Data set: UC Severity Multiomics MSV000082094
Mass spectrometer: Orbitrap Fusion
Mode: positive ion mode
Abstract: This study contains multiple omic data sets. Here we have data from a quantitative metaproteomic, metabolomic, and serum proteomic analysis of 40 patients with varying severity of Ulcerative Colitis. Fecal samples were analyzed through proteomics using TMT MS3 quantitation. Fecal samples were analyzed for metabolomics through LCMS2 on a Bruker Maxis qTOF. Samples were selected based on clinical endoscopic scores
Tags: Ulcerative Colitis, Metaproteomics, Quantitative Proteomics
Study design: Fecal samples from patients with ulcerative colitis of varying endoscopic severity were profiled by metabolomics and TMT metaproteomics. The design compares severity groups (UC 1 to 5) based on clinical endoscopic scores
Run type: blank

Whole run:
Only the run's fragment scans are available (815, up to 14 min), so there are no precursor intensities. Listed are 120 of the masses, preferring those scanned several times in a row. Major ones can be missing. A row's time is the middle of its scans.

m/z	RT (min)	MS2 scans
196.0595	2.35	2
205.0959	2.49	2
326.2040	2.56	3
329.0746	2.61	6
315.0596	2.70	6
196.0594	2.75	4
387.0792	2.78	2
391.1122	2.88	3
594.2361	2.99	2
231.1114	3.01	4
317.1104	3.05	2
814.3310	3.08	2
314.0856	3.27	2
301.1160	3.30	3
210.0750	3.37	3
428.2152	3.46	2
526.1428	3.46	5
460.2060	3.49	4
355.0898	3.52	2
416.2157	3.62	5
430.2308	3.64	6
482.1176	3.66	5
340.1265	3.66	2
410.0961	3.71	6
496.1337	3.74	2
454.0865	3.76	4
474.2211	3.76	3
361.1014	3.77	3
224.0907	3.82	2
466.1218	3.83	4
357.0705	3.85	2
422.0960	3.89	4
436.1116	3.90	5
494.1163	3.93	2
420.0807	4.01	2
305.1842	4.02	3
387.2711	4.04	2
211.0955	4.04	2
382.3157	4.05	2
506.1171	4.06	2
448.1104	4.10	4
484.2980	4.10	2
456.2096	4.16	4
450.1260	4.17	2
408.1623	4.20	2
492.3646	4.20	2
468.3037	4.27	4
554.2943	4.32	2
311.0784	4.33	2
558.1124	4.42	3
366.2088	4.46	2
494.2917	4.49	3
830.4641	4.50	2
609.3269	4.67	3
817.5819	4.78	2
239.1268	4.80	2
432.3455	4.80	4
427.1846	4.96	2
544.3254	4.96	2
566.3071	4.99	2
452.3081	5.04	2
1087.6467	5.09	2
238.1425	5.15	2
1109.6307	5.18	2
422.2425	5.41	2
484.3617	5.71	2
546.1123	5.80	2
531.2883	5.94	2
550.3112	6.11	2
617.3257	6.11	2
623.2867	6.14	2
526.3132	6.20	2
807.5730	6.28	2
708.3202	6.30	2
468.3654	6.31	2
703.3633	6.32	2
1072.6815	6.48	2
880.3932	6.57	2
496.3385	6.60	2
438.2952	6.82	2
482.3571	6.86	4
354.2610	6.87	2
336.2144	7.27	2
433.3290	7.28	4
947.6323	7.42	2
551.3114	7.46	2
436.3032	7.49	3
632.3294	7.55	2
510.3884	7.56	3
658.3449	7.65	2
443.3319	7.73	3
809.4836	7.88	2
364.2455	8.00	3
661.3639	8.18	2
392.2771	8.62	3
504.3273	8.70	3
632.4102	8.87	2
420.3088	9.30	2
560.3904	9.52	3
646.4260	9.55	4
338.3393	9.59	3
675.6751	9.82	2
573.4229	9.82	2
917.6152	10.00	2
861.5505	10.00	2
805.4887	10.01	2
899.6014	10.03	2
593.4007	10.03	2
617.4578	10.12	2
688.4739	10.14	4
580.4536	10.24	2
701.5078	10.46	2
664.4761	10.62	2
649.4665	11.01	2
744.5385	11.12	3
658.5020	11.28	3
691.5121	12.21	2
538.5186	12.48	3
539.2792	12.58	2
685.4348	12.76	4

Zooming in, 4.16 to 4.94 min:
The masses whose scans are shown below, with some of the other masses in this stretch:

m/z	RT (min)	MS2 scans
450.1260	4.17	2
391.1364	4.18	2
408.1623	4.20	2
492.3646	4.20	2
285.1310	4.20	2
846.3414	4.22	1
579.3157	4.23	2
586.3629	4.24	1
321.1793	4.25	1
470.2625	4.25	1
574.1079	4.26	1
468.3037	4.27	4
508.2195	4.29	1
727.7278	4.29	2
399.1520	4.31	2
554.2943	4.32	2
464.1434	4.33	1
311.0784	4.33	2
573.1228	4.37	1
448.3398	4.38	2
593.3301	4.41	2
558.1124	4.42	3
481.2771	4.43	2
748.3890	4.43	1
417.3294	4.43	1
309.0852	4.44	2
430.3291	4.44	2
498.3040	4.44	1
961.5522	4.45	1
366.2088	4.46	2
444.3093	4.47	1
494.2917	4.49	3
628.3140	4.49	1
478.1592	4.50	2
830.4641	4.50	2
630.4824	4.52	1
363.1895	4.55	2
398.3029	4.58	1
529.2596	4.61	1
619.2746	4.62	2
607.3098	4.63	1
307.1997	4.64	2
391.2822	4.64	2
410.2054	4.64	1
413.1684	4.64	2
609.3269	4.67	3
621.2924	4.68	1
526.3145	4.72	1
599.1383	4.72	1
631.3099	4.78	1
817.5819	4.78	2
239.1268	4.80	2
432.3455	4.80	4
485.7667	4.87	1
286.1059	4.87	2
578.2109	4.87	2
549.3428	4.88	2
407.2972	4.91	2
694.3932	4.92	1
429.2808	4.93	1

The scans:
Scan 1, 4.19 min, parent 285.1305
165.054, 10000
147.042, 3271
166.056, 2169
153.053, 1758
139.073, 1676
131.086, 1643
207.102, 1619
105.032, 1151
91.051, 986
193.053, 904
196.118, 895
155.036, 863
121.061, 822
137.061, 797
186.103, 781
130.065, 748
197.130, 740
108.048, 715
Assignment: Tentative composition C14H21O6+. Confidence 0.56.
Peak assignments:
- 207.102: C12H15O3+ (C2H6O3 lost)
- 165.054: C9H9O3+ (C5H12O3 lost)
- 147.042: C9H7O2+
- 131.086: C10H11+ (C4H10O6 lost)
- 105.032: C7H5O+ (C7H16O5 lost)

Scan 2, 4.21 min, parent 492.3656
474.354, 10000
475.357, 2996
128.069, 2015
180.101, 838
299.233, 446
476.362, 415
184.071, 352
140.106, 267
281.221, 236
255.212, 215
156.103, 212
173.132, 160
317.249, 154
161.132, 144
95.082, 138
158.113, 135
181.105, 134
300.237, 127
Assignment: Ion C29H50NO5+, likely [M+H]+ of C29H49NO5; structure open. Confidence 0.91.
Peak assignments:
- 474.354: C29H48NO4+ (H2O lost)
- 180.101: C10H14NO2+

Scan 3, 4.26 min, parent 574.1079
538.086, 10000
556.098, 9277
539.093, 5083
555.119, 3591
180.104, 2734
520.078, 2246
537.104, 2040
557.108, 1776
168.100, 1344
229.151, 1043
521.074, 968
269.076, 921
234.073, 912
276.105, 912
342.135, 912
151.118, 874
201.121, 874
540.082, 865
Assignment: Formula only (level 4): C23H20FN7O8S, [M+H]+.
Peak assignments:
- 557.108: C23H20FN7O7S+•
- 556.098: C23H19FN7O7S+ (H2O lost)
- 555.119: C23H21N7O8S+•
- 539.093: C23H19N6O8S+ (H2FN lost)
- 538.086: C23H18N6O8S+•

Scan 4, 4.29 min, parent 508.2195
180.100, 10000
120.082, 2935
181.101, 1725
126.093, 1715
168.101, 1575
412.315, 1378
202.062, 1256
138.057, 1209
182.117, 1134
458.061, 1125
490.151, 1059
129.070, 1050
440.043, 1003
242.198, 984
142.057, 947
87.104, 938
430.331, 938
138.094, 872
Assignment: Small ions: 129.070 C10H9+.

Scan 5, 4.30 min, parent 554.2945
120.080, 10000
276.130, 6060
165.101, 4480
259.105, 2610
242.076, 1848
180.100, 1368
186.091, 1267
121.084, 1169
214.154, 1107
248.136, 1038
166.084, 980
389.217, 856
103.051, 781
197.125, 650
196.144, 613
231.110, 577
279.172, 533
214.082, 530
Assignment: Ion C29H40N5O6+, likely [M+H]+ of C29H39N5O6; structure open. Confidence 0.96.
Peak assignments:
- 389.217: C20H29N4O4+ (C9H11NO2 lost)
- 279.172: C20H23O+
- 276.130: C9H18N5O5+
- 242.076: C9H12N3O5+
- 214.154: C10H20N3O2+
- 214.082: C8H12N3O4+
- 197.125: C5H17N4O4+
- 196.144: C10H18N3O+
- 186.091: C12H12NO+
- 165.101: C9H13N2O+
- 120.080: C8H10N+
Possible structures for C29H39N5O6 [M+H]+ (probability):
- 11% CC(C)CC(NC(=O)C(CCC(N)=O)NC(=O)C(N)Cc1ccccc1)C(=O)NC(Cc1ccccc1)C(=O)O (in silico)
- 6% CCC(C)C(NC(=O)C(CCC(N)=O)NC(=O)C(N)Cc1ccccc1)C(=O)NC(Cc1ccccc1)C(=O)O (in silico)
- 83% other

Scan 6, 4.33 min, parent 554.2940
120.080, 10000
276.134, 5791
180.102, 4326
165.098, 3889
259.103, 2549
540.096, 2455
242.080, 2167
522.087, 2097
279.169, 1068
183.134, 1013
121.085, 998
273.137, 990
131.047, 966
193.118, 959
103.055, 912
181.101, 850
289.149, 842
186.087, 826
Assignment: Tentative composition C29H40N5O6+. Confidence 0.55.
Peak assignments:
- 289.149: C11H21N4O5+
- 279.169: C15H23N2O3+
- 276.134: C14H18N3O3+
- 273.137: C19H17N2+
- 259.103: C9H15N4O5+
- 242.080: C14H12NO3+
- 193.118: C7H17N2O4+
- 186.087: C7H12N3O3+
- 181.101: C14H13+
- 180.102: C10H14NO2+
- 165.098: C4H13N4O3+
- 120.080: C8H10N+

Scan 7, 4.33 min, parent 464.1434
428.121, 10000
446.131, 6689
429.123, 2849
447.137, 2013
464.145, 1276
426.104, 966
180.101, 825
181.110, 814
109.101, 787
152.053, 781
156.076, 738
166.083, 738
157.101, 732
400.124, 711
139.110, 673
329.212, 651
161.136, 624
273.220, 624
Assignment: Candidate ion formulas, none certain: C25H23FN3O3S+, score 0.27. Mass differences fit 2 H2O to 428.121. Small ions: 157.101 C12H13+, 109.101 C8H13+.

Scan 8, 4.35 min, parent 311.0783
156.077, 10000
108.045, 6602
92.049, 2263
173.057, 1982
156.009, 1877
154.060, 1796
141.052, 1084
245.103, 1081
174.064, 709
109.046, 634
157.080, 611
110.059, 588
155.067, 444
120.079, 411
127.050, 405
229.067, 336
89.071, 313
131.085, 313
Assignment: C12H14N4O4S, [M+H]+: Sulfadimethoxine or an isomer (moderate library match). COc1cc(NS(=O)(=O)c2ccc(N)cc2)nc(OC)n1 The isomer Sulfadoxine (COc1ncnc(NS(=O)(=O)c2ccc(N)cc2)c1OC) fits about as well.
Peak assignments:
- 245.103: C12H13N4O2+ (H2O2S lost)
- 173.057: C9H7N3O+•
- 156.077: C6H10N3O2+ (C6H5NO2S lost)
- 156.009: C4H4N4OS+•
- 154.060: C6H8N3O2+ (C6H7NO2S lost)
- 141.052: C5H7N3O2+•
- 127.050: C5H7N2O2+ (C7H8N2O2S lost)
- 110.059: C6H8NO+
- 108.045: C6H6NO+
- 92.049: C6H6N+

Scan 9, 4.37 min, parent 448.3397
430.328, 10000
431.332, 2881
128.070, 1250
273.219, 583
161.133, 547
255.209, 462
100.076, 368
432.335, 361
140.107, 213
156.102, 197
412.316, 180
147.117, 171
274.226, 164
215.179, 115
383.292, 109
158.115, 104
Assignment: The ion is C27H46NO4+. Confidence 1.00.
Peak assignments:
- 430.328: C27H44NO3+ (H2O lost)
- 273.219: C19H29O+ (C8H17NO3 lost)
- 255.209: C19H27+ (C8H19NO4 lost)
- 161.133: C12H17+
- 128.070: C6H10NO2+

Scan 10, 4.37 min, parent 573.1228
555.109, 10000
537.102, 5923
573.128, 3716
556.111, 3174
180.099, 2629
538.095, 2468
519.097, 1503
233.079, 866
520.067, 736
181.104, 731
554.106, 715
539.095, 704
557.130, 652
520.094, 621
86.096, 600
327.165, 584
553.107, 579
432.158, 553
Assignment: Mass differences fit 2 H2O to 537.102. Small ions: 86.096 C5H12N+.

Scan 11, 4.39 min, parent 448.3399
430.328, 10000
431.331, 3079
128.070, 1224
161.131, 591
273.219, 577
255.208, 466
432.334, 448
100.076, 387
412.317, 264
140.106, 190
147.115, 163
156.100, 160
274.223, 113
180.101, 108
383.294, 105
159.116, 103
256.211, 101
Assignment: The ion is C27H46NO4+. Confidence 1.00. Likely class: Steroids and steroid derivatives.
Peak assignments:
- 430.328: C27H44NO3+ (H2O lost)
- 273.219: C19H29O+ (C8H17NO3 lost)
- 161.131: C12H17+
- 128.070: C6H10NO2+

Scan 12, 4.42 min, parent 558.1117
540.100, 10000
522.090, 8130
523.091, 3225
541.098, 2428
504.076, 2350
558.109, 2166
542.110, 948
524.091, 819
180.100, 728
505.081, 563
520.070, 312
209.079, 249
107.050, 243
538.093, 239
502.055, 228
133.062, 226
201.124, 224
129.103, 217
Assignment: Mass differences fit H2O to 540.100, 2 H2O to 522.090.

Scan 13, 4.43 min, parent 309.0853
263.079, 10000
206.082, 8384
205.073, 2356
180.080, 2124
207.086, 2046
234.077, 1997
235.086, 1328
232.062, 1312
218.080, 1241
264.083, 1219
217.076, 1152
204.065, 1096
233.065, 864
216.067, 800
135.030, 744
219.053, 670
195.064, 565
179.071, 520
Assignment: Ion C17H13N2O4+, likely [M+H]+ of C17H12N2O4; structure open. Confidence 0.95.
Peak assignments:
- 263.079: C16H11N2O2+ (CH2O2 lost)
- 235.086: C15H11N2O+ (C2H2O3 lost)
- 232.062: C15H8N2O+•
- 217.076: C15H9N2+ (C2H4O4 lost)
- 206.082: C14H10N2+•
- 204.065: C11H10NO3+ (C6H3NO lost)
- 180.080: C13H10N+ (C4H3NO4 lost)
Possible structures for C17H12N2O4 [M+H]+ (probability):
- 47% Flazin, O=C(O)c1cc2c([nH]c3ccccc32)c(-c2ccc(CO)o2)n1
- 8% O=C1c2ccncc2-c2[nH]c(=O)c3cc(CO)c(CO)cc3c21
- 7% O=C1c2ncccc2-c2[nH]c(=O)c3cc(CO)c(CO)cc3c21
- 6% O=C1c2cnccc2-c2[nH]c(=O)c3cc(CO)c(CO)cc3c21
- 3% Cc1c(C(=O)O)cc2n(c1=O)C(O)c1cc3ccccc3nc1-2 (in silico)
- 29% other

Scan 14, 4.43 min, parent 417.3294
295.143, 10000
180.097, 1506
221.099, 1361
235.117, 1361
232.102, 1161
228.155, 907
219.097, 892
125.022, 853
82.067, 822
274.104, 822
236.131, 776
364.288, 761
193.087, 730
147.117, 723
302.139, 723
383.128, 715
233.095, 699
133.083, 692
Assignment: Small ions: 147.117 C11H15+.

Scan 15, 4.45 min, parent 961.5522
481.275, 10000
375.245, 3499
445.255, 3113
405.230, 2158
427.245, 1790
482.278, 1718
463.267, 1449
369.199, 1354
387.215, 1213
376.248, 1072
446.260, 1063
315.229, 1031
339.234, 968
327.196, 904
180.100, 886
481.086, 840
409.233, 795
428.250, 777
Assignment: Tentative composition C52H81O16+. Confidence 0.56.
Peak assignments:
- 463.267: C26H39O7+
- 445.255: C26H37O6+
- 427.245: C26H35O5+
- 409.233: C26H33O4+
- 387.215: C23H31O5+
- 339.234: C16H35O7+
- 327.196: C21H27O3+
- 315.229: C21H31O2+

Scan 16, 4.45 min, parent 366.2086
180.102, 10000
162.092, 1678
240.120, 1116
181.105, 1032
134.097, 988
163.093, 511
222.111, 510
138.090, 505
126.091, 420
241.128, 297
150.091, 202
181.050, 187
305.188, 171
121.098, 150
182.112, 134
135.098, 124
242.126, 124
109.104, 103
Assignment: Candidate ion formulas, none certain: C16H32NO8+, score 0.29. Small ions: 134.097 C9H12N+.

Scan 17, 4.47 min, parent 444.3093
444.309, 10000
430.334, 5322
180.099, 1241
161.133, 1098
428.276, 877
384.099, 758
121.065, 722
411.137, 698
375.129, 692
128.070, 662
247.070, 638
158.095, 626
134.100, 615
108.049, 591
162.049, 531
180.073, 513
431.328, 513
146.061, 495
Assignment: Small ions: 161.133 C12H17+.

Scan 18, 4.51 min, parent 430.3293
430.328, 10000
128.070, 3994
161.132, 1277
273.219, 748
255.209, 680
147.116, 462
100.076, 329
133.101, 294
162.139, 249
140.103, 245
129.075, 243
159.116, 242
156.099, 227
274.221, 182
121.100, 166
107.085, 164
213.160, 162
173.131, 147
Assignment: The ion is C27H44NO3+. Confidence 1.00.
Peak assignments:
- 430.328: precursor
- 273.219: C19H29O+ (C8H15NO2 lost)
- 255.209: C19H27+ (C8H17NO3 lost)
- 161.132: C12H17+
- 159.116: C12H15+
- 147.116: C11H15+
- 133.101: C10H13+
- 128.070: C6H10NO2+
- 121.100: C9H13+
- 107.085: C8H11+
- 100.076: C5H10NO+

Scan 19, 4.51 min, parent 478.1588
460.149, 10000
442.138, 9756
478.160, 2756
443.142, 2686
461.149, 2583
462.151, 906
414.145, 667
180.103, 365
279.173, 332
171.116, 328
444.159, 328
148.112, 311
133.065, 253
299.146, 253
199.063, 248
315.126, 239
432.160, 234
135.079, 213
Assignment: Candidate ion formulas, none certain: C21H30NNaO8P+, score 0.11. Mass differences fit H2O to 460.149, 2 H2O to 442.138.

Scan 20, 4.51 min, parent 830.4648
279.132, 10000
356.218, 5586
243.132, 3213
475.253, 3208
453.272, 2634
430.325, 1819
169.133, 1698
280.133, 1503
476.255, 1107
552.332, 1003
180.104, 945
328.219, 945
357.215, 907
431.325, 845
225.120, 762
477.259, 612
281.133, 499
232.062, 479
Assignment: Tentative composition C41H64N7O11+. Confidence 0.75.
Peak assignments:
- 431.325: C26H43N2O3+
- 357.215: C21H29N2O3+
- 328.219: C11H30N5O6+
- 243.132: C11H19N2O4+
- 169.133: C9H17N2O+

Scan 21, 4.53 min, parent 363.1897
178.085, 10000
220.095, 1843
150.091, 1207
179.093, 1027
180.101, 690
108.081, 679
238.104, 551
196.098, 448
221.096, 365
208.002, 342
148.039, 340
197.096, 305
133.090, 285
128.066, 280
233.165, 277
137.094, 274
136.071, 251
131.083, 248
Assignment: The ion is C19H27N2O5+. Confidence 0.91.
Peak assignments:
- 220.095: C12H14NO3+ (C7H13NO2 lost)
- 180.101: C10H14NO2+ (C9H13NO3 lost)
- 179.093: C10H13NO2+•
- 178.085: C10H12NO2+ (C9H15NO3 lost)
- 150.091: C9H12NO+
- 108.081: C7H10N+

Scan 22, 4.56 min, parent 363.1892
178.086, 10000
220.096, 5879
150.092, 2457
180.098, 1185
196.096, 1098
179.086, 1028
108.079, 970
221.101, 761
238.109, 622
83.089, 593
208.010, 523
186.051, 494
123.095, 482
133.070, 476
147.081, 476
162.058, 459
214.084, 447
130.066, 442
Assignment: The ion is C19H27N2O5+. Confidence 0.91.
Peak assignments:
- 220.096: C12H14NO3+ (C7H13NO2 lost)
- 214.084: C13H12NO2+ (C6H15NO3 lost)
- 196.096: C10H14NO3+ (C9H13NO2 lost)
- 179.086: C14H11+
- 178.086: C10H12NO2+ (C9H15NO3 lost)
- 147.081: C10H11O+

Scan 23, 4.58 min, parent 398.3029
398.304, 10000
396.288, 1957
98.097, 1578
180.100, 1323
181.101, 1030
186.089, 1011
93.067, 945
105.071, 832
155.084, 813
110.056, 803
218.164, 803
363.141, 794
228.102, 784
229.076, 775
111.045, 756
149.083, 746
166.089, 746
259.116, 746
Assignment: Tentative composition C26H40NO2+.

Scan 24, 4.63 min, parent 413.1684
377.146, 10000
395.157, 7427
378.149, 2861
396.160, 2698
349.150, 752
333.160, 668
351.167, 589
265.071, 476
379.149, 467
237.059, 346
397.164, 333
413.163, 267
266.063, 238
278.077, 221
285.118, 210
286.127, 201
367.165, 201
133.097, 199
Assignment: Ion C22H25N2O6+, likely [M+H]+ of C22H24N2O6; structure open. Confidence 0.96.
Peak assignments:
- 395.157: C22H23N2O5+ (H2O lost)
- 377.146: C22H21N2O4+ (2 H2O lost)
- 351.167: C21H23N2O3+ (CH2O3 lost)
- 333.160: C21H21N2O2+ (CH4O4 lost)
- 265.071: C13H13O6+ (C9H12N2 lost)

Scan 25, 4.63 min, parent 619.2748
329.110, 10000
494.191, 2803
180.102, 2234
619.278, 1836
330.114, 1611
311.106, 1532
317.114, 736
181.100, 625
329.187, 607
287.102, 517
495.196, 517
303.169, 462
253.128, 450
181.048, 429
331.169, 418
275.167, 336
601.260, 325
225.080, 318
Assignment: Ion C33H39N4O8+, likely [M+H]+ of C33H38N4O8; structure open. Confidence 0.91.
Peak assignments:
- 619.278: precursor
- 331.169: C23H23O2+
- 311.106: C22H15O2+
- 303.169: C17H23N2O3+
- 287.102: C15H15N2O4+
- 181.100: C14H13+
- 180.102: C10H14NO2+

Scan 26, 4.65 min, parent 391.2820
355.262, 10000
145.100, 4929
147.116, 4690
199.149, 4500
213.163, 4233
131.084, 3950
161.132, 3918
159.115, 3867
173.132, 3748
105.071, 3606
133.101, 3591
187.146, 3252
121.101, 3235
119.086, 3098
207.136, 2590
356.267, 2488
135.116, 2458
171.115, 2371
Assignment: The ion is C24H39O4+. Confidence 1.00.
Peak assignments:
- 355.262: C24H35O2+ (2 H2O lost)
- 213.163: C16H21+ (C8H18O4 lost)
- 207.136: C13H19O2+ (C11H20O2 lost)
- 199.149: C15H19+ (C9H20O4 lost)
- 187.146: C14H19+
- 173.132: C13H17+
- 171.115: C13H15+
- 161.132: C12H17+
- 159.115: C12H15+
- 147.116: C11H15+
- 145.100: C11H13+
- 135.116: C10H15+
- 133.101: C10H13+
- 131.084: C10H11+
- 121.101: C9H13+
- 119.086: C9H11+
- 105.071: C8H9+

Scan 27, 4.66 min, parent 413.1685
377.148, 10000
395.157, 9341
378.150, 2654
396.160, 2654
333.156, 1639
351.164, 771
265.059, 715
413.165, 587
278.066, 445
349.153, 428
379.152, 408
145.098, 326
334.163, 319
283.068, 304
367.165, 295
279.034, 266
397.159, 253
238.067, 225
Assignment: Ion C22H25N2O6+, likely [M+H]+ of C22H24N2O6; structure open. Confidence 0.97.
Peak assignments:
- 413.165: precursor
- 395.157: C22H23N2O5+ (H2O lost)
- 377.148: C22H21N2O4+ (2 H2O lost)
- 349.153: C21H21N2O3+ (CH2O2 + H2O lost)
- 278.066: C13H12NO6+ (C9H13N lost)
- 265.059: C15H9N2O3+ (C7H16O3 lost)

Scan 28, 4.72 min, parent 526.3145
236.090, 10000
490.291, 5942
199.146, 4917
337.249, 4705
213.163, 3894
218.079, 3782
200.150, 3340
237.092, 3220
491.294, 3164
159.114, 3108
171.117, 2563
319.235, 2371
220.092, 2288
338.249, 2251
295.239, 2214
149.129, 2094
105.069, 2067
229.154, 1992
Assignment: Tentative composition C28H48NO6S+. Confidence 0.56.
Peak assignments:
- 338.249: C20H36NOS+ (C8H12O5 lost)
- 295.239: C22H31+
- 236.090: C12H14NO4+
- 218.079: C12H12NO3+
- 213.163: C16H21+
- 199.146: C15H19+
- 171.117: C13H15+
- 105.069: C8H9+

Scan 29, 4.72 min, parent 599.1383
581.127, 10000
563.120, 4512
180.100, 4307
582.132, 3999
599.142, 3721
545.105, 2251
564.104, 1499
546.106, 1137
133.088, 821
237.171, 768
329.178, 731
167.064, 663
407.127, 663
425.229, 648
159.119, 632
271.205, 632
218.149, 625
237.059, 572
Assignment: Mass differences fit H2O to 581.127, H2O + NH3 to 564.104, 2 H2O to 563.120, 3 H2O to 545.105.

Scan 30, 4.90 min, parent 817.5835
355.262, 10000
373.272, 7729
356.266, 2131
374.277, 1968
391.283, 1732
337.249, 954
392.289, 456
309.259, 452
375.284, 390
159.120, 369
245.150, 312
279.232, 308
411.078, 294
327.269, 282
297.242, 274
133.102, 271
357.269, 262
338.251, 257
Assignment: The ion is C48H81O10+. Confidence 1.00. Likely class: Steroids and steroid derivatives.
Peak assignments:
- 391.283: C24H39O4+
- 373.272: C24H37O3+
- 355.262: C24H35O2+
- 337.249: C24H33O+

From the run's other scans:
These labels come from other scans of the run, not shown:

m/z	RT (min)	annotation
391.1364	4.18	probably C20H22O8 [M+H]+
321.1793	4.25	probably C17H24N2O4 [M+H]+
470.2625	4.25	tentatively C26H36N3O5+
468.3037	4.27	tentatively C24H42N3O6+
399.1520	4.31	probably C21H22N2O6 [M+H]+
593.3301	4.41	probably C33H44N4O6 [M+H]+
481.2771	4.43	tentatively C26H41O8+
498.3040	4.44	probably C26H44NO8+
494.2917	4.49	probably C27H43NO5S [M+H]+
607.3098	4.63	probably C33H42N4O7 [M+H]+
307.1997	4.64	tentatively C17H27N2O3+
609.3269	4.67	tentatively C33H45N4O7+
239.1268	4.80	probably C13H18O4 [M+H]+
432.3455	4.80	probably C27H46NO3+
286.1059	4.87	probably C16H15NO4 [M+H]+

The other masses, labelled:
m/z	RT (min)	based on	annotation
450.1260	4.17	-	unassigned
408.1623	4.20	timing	probably [M+NH4]+ of the molecule that gives 391.1364 (C20H22O8)
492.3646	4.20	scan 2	probably C29H49NO5 [M+H]+
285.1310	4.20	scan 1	tentatively C14H21O6+
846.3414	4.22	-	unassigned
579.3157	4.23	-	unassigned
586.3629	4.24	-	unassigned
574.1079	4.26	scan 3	probably C23H20FN7O8S [M+H]+
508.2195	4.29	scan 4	unassigned
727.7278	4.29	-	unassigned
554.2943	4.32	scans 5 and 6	probably C29H39N5O6 [M+H]+
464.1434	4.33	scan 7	unassigned
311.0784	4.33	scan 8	tentatively Sulfadimethoxine or an isomer, C12H14N4O4S [M+H]+, often an added standard
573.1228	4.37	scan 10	unassigned
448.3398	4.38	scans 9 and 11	C27H46NO4+
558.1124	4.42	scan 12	unassigned
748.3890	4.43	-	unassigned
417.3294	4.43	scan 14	unassigned
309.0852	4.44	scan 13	probably C17H12N2O4 [M+H]+
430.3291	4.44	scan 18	C27H44NO3+
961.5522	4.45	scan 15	tentatively C52H81O16+
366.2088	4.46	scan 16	unassigned
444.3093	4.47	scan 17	unassigned
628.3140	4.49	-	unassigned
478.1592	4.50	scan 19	unassigned
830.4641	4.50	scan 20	tentatively C41H64N7O11+
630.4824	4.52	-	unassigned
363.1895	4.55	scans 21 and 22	C19H27N2O5+
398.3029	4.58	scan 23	tentatively C26H40NO2+
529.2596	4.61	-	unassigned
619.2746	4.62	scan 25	probably C33H38N4O8 [M+H]+
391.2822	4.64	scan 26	C24H39O4+
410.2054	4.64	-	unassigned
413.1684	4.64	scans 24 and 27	probably C22H24N2O6 [M+H]+
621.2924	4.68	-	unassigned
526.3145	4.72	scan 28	tentatively C28H48NO6S+
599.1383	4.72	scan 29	unassigned
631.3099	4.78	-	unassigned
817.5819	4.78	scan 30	C48H81O10+
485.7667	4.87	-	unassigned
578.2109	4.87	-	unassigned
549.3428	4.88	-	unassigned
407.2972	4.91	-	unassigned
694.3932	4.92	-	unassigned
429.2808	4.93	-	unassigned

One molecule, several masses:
- At 4.18 min, 2 masses probably come from one molecule, C20H22O8: 391.1364 [M+H]+ and 408.1623 [M+NH4]+.